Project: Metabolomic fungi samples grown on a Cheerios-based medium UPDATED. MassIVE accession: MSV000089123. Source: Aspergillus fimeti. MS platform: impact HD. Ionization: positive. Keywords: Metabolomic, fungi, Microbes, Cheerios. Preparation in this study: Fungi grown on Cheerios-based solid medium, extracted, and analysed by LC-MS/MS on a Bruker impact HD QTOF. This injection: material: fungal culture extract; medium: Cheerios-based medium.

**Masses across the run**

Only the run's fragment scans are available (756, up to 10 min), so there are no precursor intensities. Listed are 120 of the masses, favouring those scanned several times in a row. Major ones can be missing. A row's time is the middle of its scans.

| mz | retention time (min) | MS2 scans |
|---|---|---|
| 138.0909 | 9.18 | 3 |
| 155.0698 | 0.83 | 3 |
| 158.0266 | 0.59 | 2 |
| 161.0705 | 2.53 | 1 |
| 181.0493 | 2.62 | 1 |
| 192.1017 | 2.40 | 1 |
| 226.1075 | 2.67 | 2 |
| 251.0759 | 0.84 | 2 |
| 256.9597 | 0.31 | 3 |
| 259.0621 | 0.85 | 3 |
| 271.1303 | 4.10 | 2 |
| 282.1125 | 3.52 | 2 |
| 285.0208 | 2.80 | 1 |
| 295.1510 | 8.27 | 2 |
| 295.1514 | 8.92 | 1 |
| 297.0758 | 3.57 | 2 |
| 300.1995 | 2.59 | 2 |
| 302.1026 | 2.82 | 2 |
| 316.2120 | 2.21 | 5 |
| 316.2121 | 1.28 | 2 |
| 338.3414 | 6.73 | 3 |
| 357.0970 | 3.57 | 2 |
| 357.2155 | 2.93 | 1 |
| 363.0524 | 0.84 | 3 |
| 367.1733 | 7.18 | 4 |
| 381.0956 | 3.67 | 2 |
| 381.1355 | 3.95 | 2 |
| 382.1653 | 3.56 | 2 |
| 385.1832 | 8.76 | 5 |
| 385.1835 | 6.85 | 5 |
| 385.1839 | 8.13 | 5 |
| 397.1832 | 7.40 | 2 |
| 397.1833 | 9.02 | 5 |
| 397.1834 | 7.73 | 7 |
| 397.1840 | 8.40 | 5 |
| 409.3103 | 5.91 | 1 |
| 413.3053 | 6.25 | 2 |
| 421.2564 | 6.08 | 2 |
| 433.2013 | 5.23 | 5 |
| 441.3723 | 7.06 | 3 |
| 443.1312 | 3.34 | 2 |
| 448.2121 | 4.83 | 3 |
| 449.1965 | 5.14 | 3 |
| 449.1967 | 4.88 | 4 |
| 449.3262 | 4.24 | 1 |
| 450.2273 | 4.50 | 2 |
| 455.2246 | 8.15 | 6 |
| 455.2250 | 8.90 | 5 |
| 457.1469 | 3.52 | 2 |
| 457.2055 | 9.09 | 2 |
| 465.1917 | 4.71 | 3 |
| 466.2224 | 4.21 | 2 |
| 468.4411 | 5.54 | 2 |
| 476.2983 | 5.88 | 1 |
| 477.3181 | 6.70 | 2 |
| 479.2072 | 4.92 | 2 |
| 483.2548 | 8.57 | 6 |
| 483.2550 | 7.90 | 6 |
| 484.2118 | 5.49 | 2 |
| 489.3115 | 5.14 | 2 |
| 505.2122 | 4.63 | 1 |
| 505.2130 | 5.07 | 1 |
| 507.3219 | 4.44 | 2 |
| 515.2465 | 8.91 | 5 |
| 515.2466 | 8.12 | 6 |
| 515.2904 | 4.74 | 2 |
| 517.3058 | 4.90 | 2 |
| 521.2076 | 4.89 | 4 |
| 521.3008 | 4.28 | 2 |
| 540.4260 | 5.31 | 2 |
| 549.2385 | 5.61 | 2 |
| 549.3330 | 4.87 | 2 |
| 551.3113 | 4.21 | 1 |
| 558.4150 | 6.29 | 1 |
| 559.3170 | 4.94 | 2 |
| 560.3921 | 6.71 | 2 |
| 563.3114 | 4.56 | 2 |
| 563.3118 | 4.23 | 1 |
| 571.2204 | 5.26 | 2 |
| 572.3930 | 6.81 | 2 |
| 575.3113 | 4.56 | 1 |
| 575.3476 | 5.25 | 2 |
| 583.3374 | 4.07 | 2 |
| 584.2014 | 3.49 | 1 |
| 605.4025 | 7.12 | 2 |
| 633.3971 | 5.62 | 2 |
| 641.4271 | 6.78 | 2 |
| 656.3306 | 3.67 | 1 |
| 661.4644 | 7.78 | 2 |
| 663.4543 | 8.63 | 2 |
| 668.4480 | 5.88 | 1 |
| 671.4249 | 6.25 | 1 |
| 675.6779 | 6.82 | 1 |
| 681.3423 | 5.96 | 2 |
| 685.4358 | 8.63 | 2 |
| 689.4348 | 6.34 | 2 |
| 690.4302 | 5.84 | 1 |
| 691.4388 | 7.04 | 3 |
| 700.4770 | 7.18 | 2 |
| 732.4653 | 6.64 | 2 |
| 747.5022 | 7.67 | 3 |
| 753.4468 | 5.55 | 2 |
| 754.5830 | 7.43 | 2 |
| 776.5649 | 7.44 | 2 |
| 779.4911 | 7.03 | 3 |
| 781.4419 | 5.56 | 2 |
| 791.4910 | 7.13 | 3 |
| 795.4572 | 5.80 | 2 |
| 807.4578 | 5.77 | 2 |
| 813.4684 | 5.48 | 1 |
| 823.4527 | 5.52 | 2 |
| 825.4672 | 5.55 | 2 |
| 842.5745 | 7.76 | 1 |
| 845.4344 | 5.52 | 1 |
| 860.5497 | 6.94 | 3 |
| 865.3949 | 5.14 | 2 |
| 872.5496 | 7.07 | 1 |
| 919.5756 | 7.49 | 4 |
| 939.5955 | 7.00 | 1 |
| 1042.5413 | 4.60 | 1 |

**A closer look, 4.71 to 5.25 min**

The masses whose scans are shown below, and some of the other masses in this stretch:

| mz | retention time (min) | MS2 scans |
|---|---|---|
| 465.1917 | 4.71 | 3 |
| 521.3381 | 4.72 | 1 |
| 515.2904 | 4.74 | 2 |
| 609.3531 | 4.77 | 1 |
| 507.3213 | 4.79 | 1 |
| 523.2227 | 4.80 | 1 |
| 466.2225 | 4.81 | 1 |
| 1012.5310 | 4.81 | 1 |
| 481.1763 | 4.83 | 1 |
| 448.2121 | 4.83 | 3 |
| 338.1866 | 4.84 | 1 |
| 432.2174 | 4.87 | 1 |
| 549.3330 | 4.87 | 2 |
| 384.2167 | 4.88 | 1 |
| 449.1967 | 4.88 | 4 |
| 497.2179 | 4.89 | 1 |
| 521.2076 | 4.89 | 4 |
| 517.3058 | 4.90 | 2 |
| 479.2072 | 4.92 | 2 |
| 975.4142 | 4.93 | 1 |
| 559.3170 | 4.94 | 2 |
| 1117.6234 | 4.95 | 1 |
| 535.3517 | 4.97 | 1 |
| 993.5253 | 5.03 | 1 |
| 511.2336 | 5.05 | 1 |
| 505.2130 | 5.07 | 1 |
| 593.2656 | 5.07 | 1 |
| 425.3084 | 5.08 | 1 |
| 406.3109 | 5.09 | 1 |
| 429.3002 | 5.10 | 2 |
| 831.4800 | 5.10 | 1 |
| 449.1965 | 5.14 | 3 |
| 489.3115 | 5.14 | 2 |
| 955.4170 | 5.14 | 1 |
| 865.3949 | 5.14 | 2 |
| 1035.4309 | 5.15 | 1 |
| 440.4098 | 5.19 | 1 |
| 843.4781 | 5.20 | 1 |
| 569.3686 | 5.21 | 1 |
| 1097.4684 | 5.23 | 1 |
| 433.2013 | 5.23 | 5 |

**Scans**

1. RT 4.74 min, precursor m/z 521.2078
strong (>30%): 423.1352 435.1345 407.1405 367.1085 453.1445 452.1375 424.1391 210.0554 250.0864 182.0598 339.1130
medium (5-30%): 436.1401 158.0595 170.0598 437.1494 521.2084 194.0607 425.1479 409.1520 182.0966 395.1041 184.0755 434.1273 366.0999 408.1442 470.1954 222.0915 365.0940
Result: Neutral losses: C5H8 to 453.1445.

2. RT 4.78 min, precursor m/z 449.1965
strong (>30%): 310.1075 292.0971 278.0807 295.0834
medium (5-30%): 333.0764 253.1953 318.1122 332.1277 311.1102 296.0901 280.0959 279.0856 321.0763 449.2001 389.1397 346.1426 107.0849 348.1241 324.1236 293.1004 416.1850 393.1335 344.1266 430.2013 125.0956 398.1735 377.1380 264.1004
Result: Tentative composition C27H29O6+.

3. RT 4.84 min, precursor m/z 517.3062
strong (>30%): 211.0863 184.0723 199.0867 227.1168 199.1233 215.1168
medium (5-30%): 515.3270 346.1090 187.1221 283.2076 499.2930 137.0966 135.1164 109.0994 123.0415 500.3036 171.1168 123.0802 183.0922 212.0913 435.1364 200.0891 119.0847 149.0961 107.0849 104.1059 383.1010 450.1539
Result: Low-mass fragments fit 171.1168 C13H15+, 149.0961 C10H13O+, 135.1164 C10H15+, 123.0802 C8H11O+, 107.0849 C8H11+.

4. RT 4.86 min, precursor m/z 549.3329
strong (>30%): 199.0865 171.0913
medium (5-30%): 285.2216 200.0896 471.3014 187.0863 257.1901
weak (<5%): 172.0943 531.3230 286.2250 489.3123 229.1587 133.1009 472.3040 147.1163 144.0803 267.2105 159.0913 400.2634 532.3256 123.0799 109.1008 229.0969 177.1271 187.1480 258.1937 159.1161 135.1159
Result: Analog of Teraspiridole A (CC(=O)OC1CC2C(C)(C)OC(=O)C=CC2(C)C2CCC3(C)OC4(CC3C12C)c1ccccc1N1C(=O)C(C)NC14); mass difference -13.9793, +H2 -O. Likely C33H44N2O5, observed as [M+H]+. Suggests a carbonyl reduced to CH2. The link is tentative.
Peak assignments: 123.0799: C8H11O+ | 133.1009: C10H13+ | 144.0803: C10H10N+ | 147.1163: C11H15+ | 159.0913: C10H11N2+ | 159.1161: C12H15+ | 171.0913: C11H11N2+ | 187.0863: C11H11N2O+ | 199.0865: C12H11N2O+ | 267.2105: C20H27+ | 285.2216: C20H29O+ | 400.2634: C28H34NO+ loss of C5H11NO4

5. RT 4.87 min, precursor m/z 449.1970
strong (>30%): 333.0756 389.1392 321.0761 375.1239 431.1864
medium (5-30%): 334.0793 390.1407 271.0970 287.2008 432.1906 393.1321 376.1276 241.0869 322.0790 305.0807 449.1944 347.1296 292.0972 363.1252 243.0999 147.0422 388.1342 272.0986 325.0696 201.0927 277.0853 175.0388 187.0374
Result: The ion is C27H29O6+. A better scan would help confirm this.

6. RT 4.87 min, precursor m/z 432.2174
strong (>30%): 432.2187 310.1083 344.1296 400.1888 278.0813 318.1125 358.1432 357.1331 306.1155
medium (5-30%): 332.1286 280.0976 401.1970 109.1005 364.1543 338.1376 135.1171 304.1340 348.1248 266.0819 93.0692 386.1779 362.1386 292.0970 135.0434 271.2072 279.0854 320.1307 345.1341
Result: Neutral losses: C5H8 to 364.1543. Low-mass fragments fit 135.1171 C10H15+, 109.1005 C8H13+, 93.0692 C7H9+.

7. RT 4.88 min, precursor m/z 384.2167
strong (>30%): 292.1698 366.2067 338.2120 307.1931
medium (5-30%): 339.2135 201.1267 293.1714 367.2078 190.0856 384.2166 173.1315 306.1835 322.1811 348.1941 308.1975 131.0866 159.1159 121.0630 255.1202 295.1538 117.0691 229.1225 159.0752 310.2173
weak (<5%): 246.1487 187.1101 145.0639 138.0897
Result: Tentative composition C23H30NO4+. Confidence 0.53.
Peak assignments: 117.0691: C9H9+ | 145.0639: C10H9O+ | 159.1159: C12H15+ | 173.1315: C13H17+ | 190.0856: C11H12NO2+ loss of C12H18O2 | 201.1267: C14H17O+ loss of C9H13NO3 | 229.1225: C15H17O2+ loss of C8H13NO2 | 246.1487: C15H20NO2+ loss of C8H10O2 | 292.1698: C20H22NO+ loss of C3H8O3 | 307.1931: C21H25NO+• | 348.1941: C23H26NO2+ loss of 2 H2O | 366.2067: C23H28NO3+ loss of H2O | 384.2166: C23H30NO4+ (precursor)

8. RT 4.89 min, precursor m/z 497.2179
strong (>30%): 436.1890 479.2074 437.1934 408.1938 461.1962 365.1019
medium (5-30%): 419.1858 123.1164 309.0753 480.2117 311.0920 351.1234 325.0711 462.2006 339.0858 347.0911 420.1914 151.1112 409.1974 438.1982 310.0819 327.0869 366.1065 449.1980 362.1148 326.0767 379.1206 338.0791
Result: Tentative composition C28H33O8+.

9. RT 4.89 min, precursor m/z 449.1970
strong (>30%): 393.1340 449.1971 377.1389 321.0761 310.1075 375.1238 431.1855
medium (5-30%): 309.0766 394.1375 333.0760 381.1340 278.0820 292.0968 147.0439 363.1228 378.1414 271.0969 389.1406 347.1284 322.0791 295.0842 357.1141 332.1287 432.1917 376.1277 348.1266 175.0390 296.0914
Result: Ion C27H29O6+, likely [M+H]+ of C27H28O6; structure open.

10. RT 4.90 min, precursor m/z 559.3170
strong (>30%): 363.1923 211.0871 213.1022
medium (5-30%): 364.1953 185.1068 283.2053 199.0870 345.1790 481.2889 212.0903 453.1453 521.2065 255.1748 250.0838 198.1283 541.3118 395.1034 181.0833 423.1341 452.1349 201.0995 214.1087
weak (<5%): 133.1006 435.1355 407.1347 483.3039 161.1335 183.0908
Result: Tentative composition C34H43N2O5+. Confidence 0.55.
Peak assignments: 133.1006: C10H13+ | 185.1068: C12H13N2+ | 198.1283: C14H16N+ | 199.0870: C12H11N2O+ | 211.0871: C13H11N2O+ | 213.1022: C13H13N2O+ | 255.1748: C18H23O+ | 283.2053: C20H27O+ | 345.1790: C19H25N2O4+

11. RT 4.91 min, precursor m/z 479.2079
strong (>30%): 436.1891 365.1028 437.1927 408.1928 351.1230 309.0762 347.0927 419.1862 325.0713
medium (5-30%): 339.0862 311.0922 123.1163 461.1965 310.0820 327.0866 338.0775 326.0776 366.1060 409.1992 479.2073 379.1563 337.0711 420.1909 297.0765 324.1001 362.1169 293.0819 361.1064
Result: Neutral losses: H2O to 461.1965, C2H4O2 to 419.1862. Low-mass fragments fit 123.1163 C9H15+.

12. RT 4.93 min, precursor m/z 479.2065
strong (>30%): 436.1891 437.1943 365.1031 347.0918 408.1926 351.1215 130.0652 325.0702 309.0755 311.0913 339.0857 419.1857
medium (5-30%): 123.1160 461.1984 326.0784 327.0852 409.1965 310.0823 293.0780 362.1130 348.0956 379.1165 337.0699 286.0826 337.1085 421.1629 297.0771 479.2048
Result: Precursor ion composition C22H24FN10O2+; no structure assigned.
Peak assignments: 123.1160: C9H15+ | 286.0826: C15H8N7+ loss of C7H16FN3O2 | 293.0780: C14H9N6O2+ loss of C8H15FN4 | 310.0823: C12H7FN10+• | 325.0702: C12H6FN10O+ loss of C10H18O | 326.0784: C14H9FN7O2+ loss of C8H15N3 | 327.0852: C12H8FN10O+ loss of C10H16O | 337.0699: C13H6FN10O+ loss of C9H18O | 339.0857: C13H8FN10O+ loss of C9H16O | 347.0918: C17H10FN7O+• | 351.1215: C15H12FN10+ loss of C7H12O2 | 362.1130: C16H11FN10+• | 365.1031: C17H12FN7O2+• | 379.1165: C16H12FN10O+ loss of C6H12O | 408.1926: C21H23FN7O+ loss of CHN3O | 421.1629: C19H18FN10O+ loss of C3H6O | 437.1943: C20H22FN10O+ loss of C2H2O | 479.2048: C22H24FN10O2+ (precursor)

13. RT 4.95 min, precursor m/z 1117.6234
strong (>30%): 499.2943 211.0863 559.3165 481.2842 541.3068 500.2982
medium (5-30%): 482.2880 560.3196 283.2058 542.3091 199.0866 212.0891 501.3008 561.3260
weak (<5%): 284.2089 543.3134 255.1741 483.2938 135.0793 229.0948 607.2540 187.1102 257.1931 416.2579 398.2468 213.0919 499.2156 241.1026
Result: Tentative composition C68H85N4O10+. This ion alone may not settle the call. Confidence 0.82.
Peak assignments: 199.0866: C12H11N2O+ | 211.0863: C13H11N2O+ | 283.2058: C20H27O+ | 499.2943: C32H39N2O3+

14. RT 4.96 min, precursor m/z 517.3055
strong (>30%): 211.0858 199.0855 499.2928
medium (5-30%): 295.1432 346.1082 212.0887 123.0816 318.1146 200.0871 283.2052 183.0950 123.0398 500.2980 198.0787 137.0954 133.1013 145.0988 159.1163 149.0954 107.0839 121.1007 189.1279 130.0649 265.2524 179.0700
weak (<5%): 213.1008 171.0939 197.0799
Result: Tentative composition C32H41N2O4+. Confidence 0.67.
Peak assignments: 121.1007: C9H13+ | 123.0398: C2H7N2O4+ | 130.0649: C9H8N+ | 133.1013: C10H13+ | 137.0954: C9H13O+ | 149.0954: C10H13O+ | 159.1163: C12H15+ | 179.0700: C10H11O3+ | 189.1279: C13H17O+ | 197.0799: C10H13O4+ | 199.0855: C12H11N2O+ | 211.0858: C13H11N2O+ | 213.1008: C13H13N2O+ | 265.2524: C18H33O+ | 283.2052: C20H27O+ | 295.1432: C18H19N2O2+ | 499.2928: C32H39N2O3+ loss of H2O

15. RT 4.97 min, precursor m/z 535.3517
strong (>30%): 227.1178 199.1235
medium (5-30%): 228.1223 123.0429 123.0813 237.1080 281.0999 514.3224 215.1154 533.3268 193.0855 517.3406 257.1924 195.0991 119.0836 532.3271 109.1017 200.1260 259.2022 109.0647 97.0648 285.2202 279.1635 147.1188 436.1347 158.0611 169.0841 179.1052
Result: Low-mass fragments fit 109.0647 C7H9O+, 97.0648 C6H9O+.

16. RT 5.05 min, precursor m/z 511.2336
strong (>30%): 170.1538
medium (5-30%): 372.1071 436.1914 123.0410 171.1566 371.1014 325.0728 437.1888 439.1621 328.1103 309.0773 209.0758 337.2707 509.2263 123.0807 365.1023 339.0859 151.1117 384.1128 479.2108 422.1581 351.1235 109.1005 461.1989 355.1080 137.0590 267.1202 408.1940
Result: Low-mass fragments fit 170.1538 C10H20NO+, 151.1117 C10H15O+, 123.0807 C8H11O+, 109.1005 C8H13+.

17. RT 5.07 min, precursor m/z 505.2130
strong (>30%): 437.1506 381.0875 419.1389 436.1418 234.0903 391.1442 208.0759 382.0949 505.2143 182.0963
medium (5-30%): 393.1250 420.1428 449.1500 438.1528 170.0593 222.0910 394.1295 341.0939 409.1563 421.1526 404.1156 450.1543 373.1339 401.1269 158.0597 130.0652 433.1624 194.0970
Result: Formula candidates: C29H30FN2O5+, score 0.25. Neutral losses: C4H8 to 449.1500, C5H8 to 437.1506. Low-mass fragments fit 130.0652 C9H8N+.

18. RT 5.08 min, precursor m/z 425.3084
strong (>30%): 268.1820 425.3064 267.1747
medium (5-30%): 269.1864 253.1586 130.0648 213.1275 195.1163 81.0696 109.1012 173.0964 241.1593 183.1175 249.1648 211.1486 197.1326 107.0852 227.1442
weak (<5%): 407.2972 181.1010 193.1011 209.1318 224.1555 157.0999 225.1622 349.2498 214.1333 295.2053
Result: Low-mass fragments fit 130.0648 C9H8N+, 109.1012 C8H13+, 107.0852 C8H11+, 81.0696 C6H9+.

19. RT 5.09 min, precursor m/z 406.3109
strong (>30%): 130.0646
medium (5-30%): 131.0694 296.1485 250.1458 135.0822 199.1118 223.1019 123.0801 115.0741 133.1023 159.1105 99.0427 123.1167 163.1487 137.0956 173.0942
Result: Formula candidates: C28H40NO+, score 0.47. Low-mass fragments fit 137.0956 C9H13O+, 130.0646 C9H8N+, 123.1167 C9H15+, 123.0801 C8H11O+.

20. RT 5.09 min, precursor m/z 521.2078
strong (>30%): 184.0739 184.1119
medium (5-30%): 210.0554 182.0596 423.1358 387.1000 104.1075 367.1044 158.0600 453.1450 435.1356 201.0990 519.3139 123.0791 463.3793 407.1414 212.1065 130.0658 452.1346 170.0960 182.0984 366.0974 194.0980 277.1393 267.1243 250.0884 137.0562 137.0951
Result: Neutral losses: C5H8 to 453.1450. Low-mass fragments fit 170.0960 C12H12N+.

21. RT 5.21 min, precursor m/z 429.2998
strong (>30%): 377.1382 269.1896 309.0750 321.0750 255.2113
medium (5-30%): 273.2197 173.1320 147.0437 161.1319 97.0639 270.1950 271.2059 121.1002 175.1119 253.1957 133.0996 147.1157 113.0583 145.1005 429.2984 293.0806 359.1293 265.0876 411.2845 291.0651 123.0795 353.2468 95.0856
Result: The ion is C27H41O4+.

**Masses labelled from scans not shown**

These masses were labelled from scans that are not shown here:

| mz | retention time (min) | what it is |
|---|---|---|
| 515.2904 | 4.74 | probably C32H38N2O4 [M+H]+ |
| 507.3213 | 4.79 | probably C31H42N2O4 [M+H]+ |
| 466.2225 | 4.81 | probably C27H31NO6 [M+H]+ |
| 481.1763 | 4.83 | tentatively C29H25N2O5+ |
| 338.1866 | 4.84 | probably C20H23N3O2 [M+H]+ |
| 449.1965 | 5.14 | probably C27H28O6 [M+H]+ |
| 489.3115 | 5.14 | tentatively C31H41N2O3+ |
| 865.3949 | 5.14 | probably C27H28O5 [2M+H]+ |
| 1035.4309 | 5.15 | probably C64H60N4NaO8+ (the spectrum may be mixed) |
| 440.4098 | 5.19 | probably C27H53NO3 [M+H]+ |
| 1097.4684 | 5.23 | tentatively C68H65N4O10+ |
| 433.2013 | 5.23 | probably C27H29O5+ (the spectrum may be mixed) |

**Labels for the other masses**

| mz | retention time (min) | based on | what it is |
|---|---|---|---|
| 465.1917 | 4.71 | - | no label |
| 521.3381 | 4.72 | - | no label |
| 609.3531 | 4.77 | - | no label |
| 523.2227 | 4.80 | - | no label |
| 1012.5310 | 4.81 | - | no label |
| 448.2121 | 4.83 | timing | probably [M+H-H2O]+ of the molecule that gives 466.2225 (C27H31NO6) |
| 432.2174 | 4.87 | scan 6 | no label |
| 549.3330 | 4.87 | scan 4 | probably C33H44N2O5 [M+H]+ |
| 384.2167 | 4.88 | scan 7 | tentatively C23H30NO4+ |
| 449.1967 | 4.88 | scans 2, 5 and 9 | probably C27H28O6 [M+H]+ |
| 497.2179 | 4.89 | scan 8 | tentatively C28H33O8+ |
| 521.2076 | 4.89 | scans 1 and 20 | no label |
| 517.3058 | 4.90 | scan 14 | tentatively C32H41N2O4+ |
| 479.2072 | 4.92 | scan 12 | C22H24FN10O2+ |
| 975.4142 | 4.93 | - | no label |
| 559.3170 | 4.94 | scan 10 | tentatively C34H43N2O5+ |
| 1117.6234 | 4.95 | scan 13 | tentatively C68H85N4O10+ |
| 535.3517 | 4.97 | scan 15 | no label |
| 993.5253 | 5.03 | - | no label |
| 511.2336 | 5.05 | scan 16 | no label |
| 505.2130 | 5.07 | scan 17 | no label |
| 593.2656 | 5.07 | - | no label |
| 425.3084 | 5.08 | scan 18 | no label |
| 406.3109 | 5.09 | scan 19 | no label |
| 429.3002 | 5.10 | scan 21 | probably C27H41O4+ |
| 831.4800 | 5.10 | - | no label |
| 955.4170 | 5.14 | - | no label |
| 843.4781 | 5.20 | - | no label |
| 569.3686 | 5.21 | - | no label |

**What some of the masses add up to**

- At 4.81 min, 2 masses probably come from one molecule, C27H31NO6: 466.2225 [M+H]+ and 448.2121 [M+H-H2O]+.